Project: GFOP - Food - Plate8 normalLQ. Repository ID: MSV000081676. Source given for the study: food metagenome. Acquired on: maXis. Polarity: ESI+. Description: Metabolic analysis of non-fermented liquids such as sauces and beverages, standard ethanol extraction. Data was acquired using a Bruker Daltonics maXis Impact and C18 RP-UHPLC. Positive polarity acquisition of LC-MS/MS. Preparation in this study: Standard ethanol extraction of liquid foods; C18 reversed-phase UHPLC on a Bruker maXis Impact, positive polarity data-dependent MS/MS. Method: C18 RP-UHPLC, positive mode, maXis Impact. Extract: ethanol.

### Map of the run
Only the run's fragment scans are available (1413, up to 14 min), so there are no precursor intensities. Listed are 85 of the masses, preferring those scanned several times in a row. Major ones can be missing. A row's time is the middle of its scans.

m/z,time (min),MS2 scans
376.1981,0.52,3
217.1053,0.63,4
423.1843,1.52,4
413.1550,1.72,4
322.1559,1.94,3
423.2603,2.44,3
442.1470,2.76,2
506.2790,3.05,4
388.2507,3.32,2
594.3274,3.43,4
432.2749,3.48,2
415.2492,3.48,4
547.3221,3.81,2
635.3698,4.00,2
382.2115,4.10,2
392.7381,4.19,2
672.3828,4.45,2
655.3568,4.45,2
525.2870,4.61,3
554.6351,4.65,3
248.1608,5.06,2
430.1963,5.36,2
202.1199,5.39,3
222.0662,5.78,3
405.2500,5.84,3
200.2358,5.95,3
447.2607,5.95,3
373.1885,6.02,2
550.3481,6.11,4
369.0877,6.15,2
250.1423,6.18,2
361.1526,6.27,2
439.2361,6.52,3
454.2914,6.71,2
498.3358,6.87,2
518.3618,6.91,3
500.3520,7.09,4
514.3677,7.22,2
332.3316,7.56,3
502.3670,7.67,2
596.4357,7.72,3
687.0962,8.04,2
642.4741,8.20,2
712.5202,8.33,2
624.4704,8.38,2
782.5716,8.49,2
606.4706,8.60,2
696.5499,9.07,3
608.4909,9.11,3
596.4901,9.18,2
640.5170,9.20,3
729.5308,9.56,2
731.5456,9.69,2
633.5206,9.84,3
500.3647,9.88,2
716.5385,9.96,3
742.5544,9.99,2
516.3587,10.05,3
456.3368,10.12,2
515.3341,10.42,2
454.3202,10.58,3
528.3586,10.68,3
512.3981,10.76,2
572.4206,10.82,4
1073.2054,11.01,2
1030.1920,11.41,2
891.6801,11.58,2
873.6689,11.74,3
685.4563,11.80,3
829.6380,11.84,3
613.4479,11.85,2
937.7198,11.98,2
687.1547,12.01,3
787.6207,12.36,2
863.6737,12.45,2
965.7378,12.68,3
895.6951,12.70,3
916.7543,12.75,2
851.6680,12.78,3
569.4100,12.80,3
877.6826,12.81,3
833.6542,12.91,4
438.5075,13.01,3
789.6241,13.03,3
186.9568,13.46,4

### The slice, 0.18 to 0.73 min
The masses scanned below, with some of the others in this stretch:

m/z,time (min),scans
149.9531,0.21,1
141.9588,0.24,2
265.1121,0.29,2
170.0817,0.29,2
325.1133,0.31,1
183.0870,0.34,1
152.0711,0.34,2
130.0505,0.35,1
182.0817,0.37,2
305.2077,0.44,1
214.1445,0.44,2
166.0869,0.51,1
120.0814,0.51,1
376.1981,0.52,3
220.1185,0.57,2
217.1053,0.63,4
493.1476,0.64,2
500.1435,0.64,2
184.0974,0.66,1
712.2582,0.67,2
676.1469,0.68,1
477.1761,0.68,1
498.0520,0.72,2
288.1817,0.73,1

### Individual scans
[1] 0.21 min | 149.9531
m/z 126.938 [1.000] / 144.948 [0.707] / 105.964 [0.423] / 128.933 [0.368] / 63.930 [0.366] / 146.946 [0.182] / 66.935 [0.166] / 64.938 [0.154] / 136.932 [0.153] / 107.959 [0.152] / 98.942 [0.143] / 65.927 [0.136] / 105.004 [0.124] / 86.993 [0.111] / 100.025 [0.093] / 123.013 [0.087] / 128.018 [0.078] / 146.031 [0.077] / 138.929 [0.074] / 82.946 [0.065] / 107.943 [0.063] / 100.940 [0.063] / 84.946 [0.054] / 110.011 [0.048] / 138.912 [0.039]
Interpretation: Reads as inorganic or metal-containing ion.

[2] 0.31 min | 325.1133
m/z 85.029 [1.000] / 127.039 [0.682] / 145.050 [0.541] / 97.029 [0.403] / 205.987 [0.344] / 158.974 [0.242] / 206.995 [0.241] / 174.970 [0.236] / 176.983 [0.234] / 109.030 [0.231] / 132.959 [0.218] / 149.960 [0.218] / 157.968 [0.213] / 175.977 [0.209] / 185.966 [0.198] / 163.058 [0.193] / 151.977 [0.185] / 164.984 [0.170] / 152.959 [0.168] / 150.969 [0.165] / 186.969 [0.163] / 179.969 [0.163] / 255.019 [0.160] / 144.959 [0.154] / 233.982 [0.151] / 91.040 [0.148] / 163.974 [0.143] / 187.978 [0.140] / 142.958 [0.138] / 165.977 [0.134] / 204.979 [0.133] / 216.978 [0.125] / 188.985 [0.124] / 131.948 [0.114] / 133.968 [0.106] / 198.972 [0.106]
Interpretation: The ion is C12H21O10+. Some main peaks are unassigned, so the spectrum may be mixed.

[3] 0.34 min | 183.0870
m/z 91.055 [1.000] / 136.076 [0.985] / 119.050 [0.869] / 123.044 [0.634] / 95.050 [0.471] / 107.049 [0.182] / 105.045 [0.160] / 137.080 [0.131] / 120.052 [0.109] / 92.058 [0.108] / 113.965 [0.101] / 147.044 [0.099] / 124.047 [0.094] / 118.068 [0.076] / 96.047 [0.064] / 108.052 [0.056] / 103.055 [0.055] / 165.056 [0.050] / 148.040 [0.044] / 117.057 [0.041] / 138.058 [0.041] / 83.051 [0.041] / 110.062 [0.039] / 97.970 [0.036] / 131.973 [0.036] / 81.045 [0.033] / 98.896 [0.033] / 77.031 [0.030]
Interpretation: The ion is C6H15O6+. Some main peaks are unassigned, so the spectrum may be mixed.

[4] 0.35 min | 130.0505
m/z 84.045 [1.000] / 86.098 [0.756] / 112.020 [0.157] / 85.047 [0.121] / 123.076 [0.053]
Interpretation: The ion is C5H8NO3+. Some main peaks are unassigned, so the spectrum may be mixed.

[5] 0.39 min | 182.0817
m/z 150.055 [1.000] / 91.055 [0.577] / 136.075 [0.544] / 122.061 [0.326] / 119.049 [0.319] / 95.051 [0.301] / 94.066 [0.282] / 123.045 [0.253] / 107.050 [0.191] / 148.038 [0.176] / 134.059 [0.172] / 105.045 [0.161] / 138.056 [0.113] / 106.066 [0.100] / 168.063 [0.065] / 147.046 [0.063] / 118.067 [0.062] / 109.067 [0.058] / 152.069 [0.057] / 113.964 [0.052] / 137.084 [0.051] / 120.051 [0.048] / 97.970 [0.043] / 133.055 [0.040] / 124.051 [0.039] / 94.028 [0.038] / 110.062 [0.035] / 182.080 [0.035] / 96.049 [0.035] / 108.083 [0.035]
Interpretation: Ion formula probably C9H12NO3+. A better scan would help confirm this.
Peak formulas, by exact mass:
- 91.055 C7H7+
- 94.066 C6H8N+
- 95.051 C6H7O+
- 106.066 C7H8N+
- 107.050 C7H7O+
- 109.067 C7H9O+
- 118.067 C8H8N+
- 119.049 C8H7O+
- 122.061 C7H8NO+
- 123.045 C7H7O2+
- 136.075 C8H10NO+
- 138.056 C7H8NO2+
- 147.046 C9H7O2+
- 150.055 C8H8NO2+
- 182.080 precursor

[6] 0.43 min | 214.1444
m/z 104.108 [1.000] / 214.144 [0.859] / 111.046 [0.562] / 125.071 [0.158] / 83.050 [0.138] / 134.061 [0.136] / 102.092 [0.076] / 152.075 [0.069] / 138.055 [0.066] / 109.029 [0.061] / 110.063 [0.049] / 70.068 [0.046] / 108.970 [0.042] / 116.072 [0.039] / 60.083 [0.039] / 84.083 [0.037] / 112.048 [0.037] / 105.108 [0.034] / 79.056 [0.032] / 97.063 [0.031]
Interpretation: Likely formula C11H19NO3 ([M+H]+, ion C11H20NO3+).
Peak formulas, by exact mass:
- 83.050 C5H7O+
- 102.092 C5H12NO+
- 104.108 C5H14NO+
- 109.029 C6H5O2+
- 111.046 C6H7O2+
- 134.061 C8H8NO+
- 214.144 precursor

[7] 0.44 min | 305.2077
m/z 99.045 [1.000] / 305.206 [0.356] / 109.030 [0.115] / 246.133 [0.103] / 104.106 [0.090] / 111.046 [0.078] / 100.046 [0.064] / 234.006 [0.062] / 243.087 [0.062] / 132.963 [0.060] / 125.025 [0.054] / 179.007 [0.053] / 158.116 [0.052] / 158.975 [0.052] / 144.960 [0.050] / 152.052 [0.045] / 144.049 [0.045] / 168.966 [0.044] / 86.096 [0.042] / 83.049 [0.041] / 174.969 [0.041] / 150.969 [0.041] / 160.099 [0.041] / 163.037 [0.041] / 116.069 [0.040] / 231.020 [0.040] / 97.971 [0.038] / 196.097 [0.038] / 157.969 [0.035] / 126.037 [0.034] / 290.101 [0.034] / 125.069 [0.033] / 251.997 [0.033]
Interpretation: Precursor loses C3H9N to 246.133. Low-mass fragments fit 104.106 C5H14NO+. Tentative formulas, best first: C14H29N2O5+ 0.34. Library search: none.

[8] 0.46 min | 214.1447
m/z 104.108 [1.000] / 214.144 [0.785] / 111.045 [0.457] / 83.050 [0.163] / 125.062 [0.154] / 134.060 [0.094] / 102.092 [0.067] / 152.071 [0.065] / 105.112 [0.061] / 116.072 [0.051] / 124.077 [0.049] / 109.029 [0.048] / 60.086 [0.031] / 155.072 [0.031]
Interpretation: Likely formula C11H19NO3 ([M+H]+, ion C11H20NO3+).
Peak formulas, by exact mass:
- 83.050 C5H7O+
- 102.092 C5H12NO+
- 104.108 C5H14NO+
- 109.029 C6H5O2+
- 111.045 C6H7O2+
- 116.072 C5H10NO2+
- 124.077 C7H10NO+
- 134.060 C8H8NO+
- 152.071 C8H10NO2+
- 214.144 precursor

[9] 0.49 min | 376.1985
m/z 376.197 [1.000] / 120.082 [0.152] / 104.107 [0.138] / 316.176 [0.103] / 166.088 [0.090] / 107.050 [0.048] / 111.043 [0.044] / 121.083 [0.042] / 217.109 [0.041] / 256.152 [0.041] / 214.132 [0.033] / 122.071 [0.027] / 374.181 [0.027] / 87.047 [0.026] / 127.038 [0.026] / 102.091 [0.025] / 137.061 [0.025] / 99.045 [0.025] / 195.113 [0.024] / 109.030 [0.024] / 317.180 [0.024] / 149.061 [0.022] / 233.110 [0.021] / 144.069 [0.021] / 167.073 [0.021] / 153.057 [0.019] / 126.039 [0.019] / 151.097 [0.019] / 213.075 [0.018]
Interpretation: Precursor loses C2H4O2 to 316.176. Low-mass fragments fit 120.082 C8H10N+, 104.107 C5H14NO+. Commonly read as 120.082 (phenylalanine immonium), 104.107 (choline), though other structures fit. No confident formula. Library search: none.

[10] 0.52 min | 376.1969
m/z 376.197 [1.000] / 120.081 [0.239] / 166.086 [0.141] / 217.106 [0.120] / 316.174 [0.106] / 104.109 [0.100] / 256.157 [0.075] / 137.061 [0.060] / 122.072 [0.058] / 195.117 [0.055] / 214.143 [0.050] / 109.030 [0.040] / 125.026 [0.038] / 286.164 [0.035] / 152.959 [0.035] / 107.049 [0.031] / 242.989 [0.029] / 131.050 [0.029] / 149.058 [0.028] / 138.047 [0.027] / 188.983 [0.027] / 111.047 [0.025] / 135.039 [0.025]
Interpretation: Precursor loses C2H4O2 to 316.174, C6H10O5 to 214.143. Tentative formulas, best first: C17H30NO8+ 0.42. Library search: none.

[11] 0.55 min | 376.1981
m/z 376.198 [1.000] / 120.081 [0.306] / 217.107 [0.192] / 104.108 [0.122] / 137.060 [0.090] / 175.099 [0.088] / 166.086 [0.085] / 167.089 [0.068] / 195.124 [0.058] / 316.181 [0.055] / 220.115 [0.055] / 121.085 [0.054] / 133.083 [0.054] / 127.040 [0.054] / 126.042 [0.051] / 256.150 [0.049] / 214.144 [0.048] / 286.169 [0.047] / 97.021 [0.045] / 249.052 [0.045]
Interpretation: Precursor loses C6H10O5 to 214.144. Low-mass fragments fit 104.108 C5H14NO+. Commonly read as 104.108 (choline), though other structures fit. No confident formula. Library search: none.

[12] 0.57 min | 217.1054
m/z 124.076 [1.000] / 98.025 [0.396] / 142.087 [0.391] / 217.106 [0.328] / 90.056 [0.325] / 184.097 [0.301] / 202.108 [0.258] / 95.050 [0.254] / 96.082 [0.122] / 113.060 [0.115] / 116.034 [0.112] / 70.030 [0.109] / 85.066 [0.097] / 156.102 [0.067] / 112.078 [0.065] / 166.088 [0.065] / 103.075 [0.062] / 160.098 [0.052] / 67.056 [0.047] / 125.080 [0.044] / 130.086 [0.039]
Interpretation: Low-mass fragments fit 96.082 C6H10N+. No confident formula. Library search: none.

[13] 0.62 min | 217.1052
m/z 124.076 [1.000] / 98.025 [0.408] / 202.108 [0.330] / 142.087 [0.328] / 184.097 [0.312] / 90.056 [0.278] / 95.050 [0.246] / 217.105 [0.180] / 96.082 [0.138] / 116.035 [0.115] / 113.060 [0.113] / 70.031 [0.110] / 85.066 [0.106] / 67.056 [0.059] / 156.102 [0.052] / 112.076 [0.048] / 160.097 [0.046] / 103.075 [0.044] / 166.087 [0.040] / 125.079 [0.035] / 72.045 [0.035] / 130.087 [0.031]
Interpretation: Low-mass fragments fit 96.082 C6H10N+. No confident formula. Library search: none.

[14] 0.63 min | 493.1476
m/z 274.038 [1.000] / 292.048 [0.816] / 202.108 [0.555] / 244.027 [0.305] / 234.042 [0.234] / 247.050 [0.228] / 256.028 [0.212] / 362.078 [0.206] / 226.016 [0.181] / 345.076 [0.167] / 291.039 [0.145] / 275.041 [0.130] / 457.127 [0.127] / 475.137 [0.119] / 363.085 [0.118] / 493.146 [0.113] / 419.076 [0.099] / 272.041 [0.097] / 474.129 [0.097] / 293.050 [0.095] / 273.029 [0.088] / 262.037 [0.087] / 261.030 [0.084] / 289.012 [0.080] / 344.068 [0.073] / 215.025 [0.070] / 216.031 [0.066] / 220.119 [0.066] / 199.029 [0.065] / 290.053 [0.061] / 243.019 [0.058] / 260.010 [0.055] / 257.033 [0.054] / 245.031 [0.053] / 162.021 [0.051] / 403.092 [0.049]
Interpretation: Precursor loses H2O to 475.137, 2 H2O to 457.127. Tentative formulas, best first: C22H25N2O11+ 0.35. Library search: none.

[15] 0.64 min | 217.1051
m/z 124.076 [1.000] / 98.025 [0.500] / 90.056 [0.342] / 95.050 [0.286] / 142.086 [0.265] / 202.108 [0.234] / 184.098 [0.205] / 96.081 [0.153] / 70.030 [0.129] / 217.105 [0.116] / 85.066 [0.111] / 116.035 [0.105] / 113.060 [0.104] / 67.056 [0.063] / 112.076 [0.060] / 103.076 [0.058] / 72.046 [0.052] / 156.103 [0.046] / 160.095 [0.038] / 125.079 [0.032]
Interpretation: Low-mass fragments fit 96.081 C6H10N+, 72.046 C3H6NO+, 67.056 C5H7+. No confident formula. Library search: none.

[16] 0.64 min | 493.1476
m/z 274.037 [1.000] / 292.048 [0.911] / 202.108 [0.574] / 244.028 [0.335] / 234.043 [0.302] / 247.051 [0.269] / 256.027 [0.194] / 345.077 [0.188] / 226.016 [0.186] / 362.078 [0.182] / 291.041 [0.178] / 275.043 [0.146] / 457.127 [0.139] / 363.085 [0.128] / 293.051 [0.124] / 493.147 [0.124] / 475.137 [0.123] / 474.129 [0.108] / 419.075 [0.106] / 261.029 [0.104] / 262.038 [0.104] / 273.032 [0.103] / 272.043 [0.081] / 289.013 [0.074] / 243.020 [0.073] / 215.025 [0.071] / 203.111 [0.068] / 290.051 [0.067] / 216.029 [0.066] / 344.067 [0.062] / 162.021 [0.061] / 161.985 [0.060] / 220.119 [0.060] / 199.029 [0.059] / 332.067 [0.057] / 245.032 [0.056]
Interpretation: Precursor loses H2O to 475.137, 2 H2O to 457.127. Tentative formulas, best first: C22H25N2O11+ 0.35. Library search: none.

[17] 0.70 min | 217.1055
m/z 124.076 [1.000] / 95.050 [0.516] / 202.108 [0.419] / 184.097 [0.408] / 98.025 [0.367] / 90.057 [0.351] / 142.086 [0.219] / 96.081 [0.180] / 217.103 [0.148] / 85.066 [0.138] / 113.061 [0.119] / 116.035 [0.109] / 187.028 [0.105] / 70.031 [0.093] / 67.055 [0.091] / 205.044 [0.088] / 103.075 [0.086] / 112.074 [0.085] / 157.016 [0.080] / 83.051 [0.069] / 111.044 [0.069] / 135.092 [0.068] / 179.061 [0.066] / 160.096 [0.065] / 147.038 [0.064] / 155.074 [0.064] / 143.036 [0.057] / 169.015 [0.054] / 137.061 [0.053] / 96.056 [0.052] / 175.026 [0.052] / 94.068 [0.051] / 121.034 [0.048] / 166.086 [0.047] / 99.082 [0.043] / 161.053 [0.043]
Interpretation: Low-mass fragments fit 67.055 C5H7+. No confident formula. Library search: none.

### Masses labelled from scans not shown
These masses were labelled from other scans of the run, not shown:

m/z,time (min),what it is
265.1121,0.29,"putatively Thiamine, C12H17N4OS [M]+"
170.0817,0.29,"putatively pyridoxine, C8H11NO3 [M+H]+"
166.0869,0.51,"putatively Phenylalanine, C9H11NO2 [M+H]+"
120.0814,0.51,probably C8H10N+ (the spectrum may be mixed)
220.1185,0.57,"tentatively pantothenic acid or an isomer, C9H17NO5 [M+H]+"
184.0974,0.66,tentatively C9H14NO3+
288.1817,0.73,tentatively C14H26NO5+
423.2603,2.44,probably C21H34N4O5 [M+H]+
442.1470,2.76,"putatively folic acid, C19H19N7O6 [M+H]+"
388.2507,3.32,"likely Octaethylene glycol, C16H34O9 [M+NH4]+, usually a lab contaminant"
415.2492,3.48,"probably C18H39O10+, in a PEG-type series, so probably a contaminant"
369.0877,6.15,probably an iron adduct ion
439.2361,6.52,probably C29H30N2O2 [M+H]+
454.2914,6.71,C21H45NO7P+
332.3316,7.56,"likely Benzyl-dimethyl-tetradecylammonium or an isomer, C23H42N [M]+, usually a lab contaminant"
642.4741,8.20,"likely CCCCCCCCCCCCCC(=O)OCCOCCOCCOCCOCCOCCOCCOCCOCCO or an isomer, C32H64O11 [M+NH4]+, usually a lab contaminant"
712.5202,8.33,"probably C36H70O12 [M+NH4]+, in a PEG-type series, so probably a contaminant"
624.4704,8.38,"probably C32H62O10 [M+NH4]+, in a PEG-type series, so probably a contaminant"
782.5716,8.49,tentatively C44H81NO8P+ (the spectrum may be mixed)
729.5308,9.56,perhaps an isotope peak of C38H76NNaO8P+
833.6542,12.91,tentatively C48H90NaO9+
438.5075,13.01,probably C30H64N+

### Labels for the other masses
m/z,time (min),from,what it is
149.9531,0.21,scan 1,probably an inorganic or metal-containing ion
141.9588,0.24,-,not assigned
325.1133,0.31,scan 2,probably C12H21O10+ (the spectrum may be mixed)
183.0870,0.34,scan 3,probably C6H15O6+ (the spectrum may be mixed)
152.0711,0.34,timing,probably [M+H-H2O]+ of the molecule that gives 170.0817 (putatively pyridoxine)
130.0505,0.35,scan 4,probably C5H8NO3+ (the spectrum may be mixed)
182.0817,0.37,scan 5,tentatively C9H12NO3+
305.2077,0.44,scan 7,not assigned
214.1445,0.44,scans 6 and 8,probably C11H19NO3 [M+H]+
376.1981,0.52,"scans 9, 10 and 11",not assigned
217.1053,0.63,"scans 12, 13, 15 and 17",not assigned
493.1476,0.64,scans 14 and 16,not assigned
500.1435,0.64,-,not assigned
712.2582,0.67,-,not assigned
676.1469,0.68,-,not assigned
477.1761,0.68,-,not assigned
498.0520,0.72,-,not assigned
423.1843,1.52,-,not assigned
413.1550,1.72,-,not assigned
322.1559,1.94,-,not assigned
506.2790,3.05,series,"probably a PEG-type polymer or detergent, one of a series 44.026 Da apart in neutral mass"
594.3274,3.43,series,"probably a PEG-type polymer or detergent, one of a series 44.026 Da apart in neutral mass"
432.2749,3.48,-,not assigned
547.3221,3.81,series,"probably a PEG-type polymer or detergent, one of a series 44.026 Da apart in neutral mass"
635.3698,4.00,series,"probably a PEG-type polymer or detergent, one of a series 44.026 Da apart in neutral mass"
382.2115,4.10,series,"probably a PEG-type polymer or detergent, one of a series 44.026 Da apart in neutral mass"
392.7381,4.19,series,"probably a PEG-type polymer or detergent, one of a series 44.026 Da apart in neutral mass"
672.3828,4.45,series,"probably a PEG-type polymer or detergent, one of a series 44.026 Da apart in neutral mass"
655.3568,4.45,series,"probably a PEG-type polymer or detergent, one of a series 44.026 Da apart in neutral mass"
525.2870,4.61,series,"probably a PEG-type polymer or detergent, one of a series 44.026 Da apart in neutral mass"
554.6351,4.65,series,"probably a PEG-type polymer or detergent, one of a series 44.026 Da apart in neutral mass"
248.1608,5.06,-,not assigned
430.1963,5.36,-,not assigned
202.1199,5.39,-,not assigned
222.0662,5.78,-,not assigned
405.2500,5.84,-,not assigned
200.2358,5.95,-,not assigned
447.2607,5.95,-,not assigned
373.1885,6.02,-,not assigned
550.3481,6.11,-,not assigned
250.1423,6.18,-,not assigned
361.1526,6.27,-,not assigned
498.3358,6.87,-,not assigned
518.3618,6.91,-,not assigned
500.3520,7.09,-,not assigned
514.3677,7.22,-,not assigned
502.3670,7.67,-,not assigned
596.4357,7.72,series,"probably a PEG-type polymer or detergent, one of a series 44.026 Da apart in neutral mass"
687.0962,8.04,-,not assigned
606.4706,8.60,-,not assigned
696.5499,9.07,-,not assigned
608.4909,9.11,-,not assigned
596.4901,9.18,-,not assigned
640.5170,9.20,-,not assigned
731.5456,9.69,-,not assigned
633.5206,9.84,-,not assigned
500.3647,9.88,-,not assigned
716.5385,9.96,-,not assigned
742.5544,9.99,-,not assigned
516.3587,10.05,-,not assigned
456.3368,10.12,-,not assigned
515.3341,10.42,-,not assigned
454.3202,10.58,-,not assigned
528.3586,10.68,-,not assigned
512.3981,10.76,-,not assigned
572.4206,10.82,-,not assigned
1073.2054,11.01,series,"probably a PEG-type polymer or detergent, one of a series 44.026 Da apart in neutral mass"
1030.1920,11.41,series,"probably a PEG-type polymer or detergent, one of a series 44.026 Da apart in neutral mass"
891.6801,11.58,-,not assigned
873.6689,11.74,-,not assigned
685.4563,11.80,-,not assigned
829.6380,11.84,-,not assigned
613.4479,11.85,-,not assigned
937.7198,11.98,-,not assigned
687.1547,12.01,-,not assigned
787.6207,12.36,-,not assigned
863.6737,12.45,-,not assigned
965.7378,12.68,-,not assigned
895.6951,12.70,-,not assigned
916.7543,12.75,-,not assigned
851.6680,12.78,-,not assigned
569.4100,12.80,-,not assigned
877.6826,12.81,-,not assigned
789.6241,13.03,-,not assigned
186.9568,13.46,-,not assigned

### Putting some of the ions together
- At 0.29 min, 2 masses probably come from one molecule, putatively pyridoxine (C8H11NO3): 170.0817 [M+H]+ and 152.0711 [M+H-H2O]+.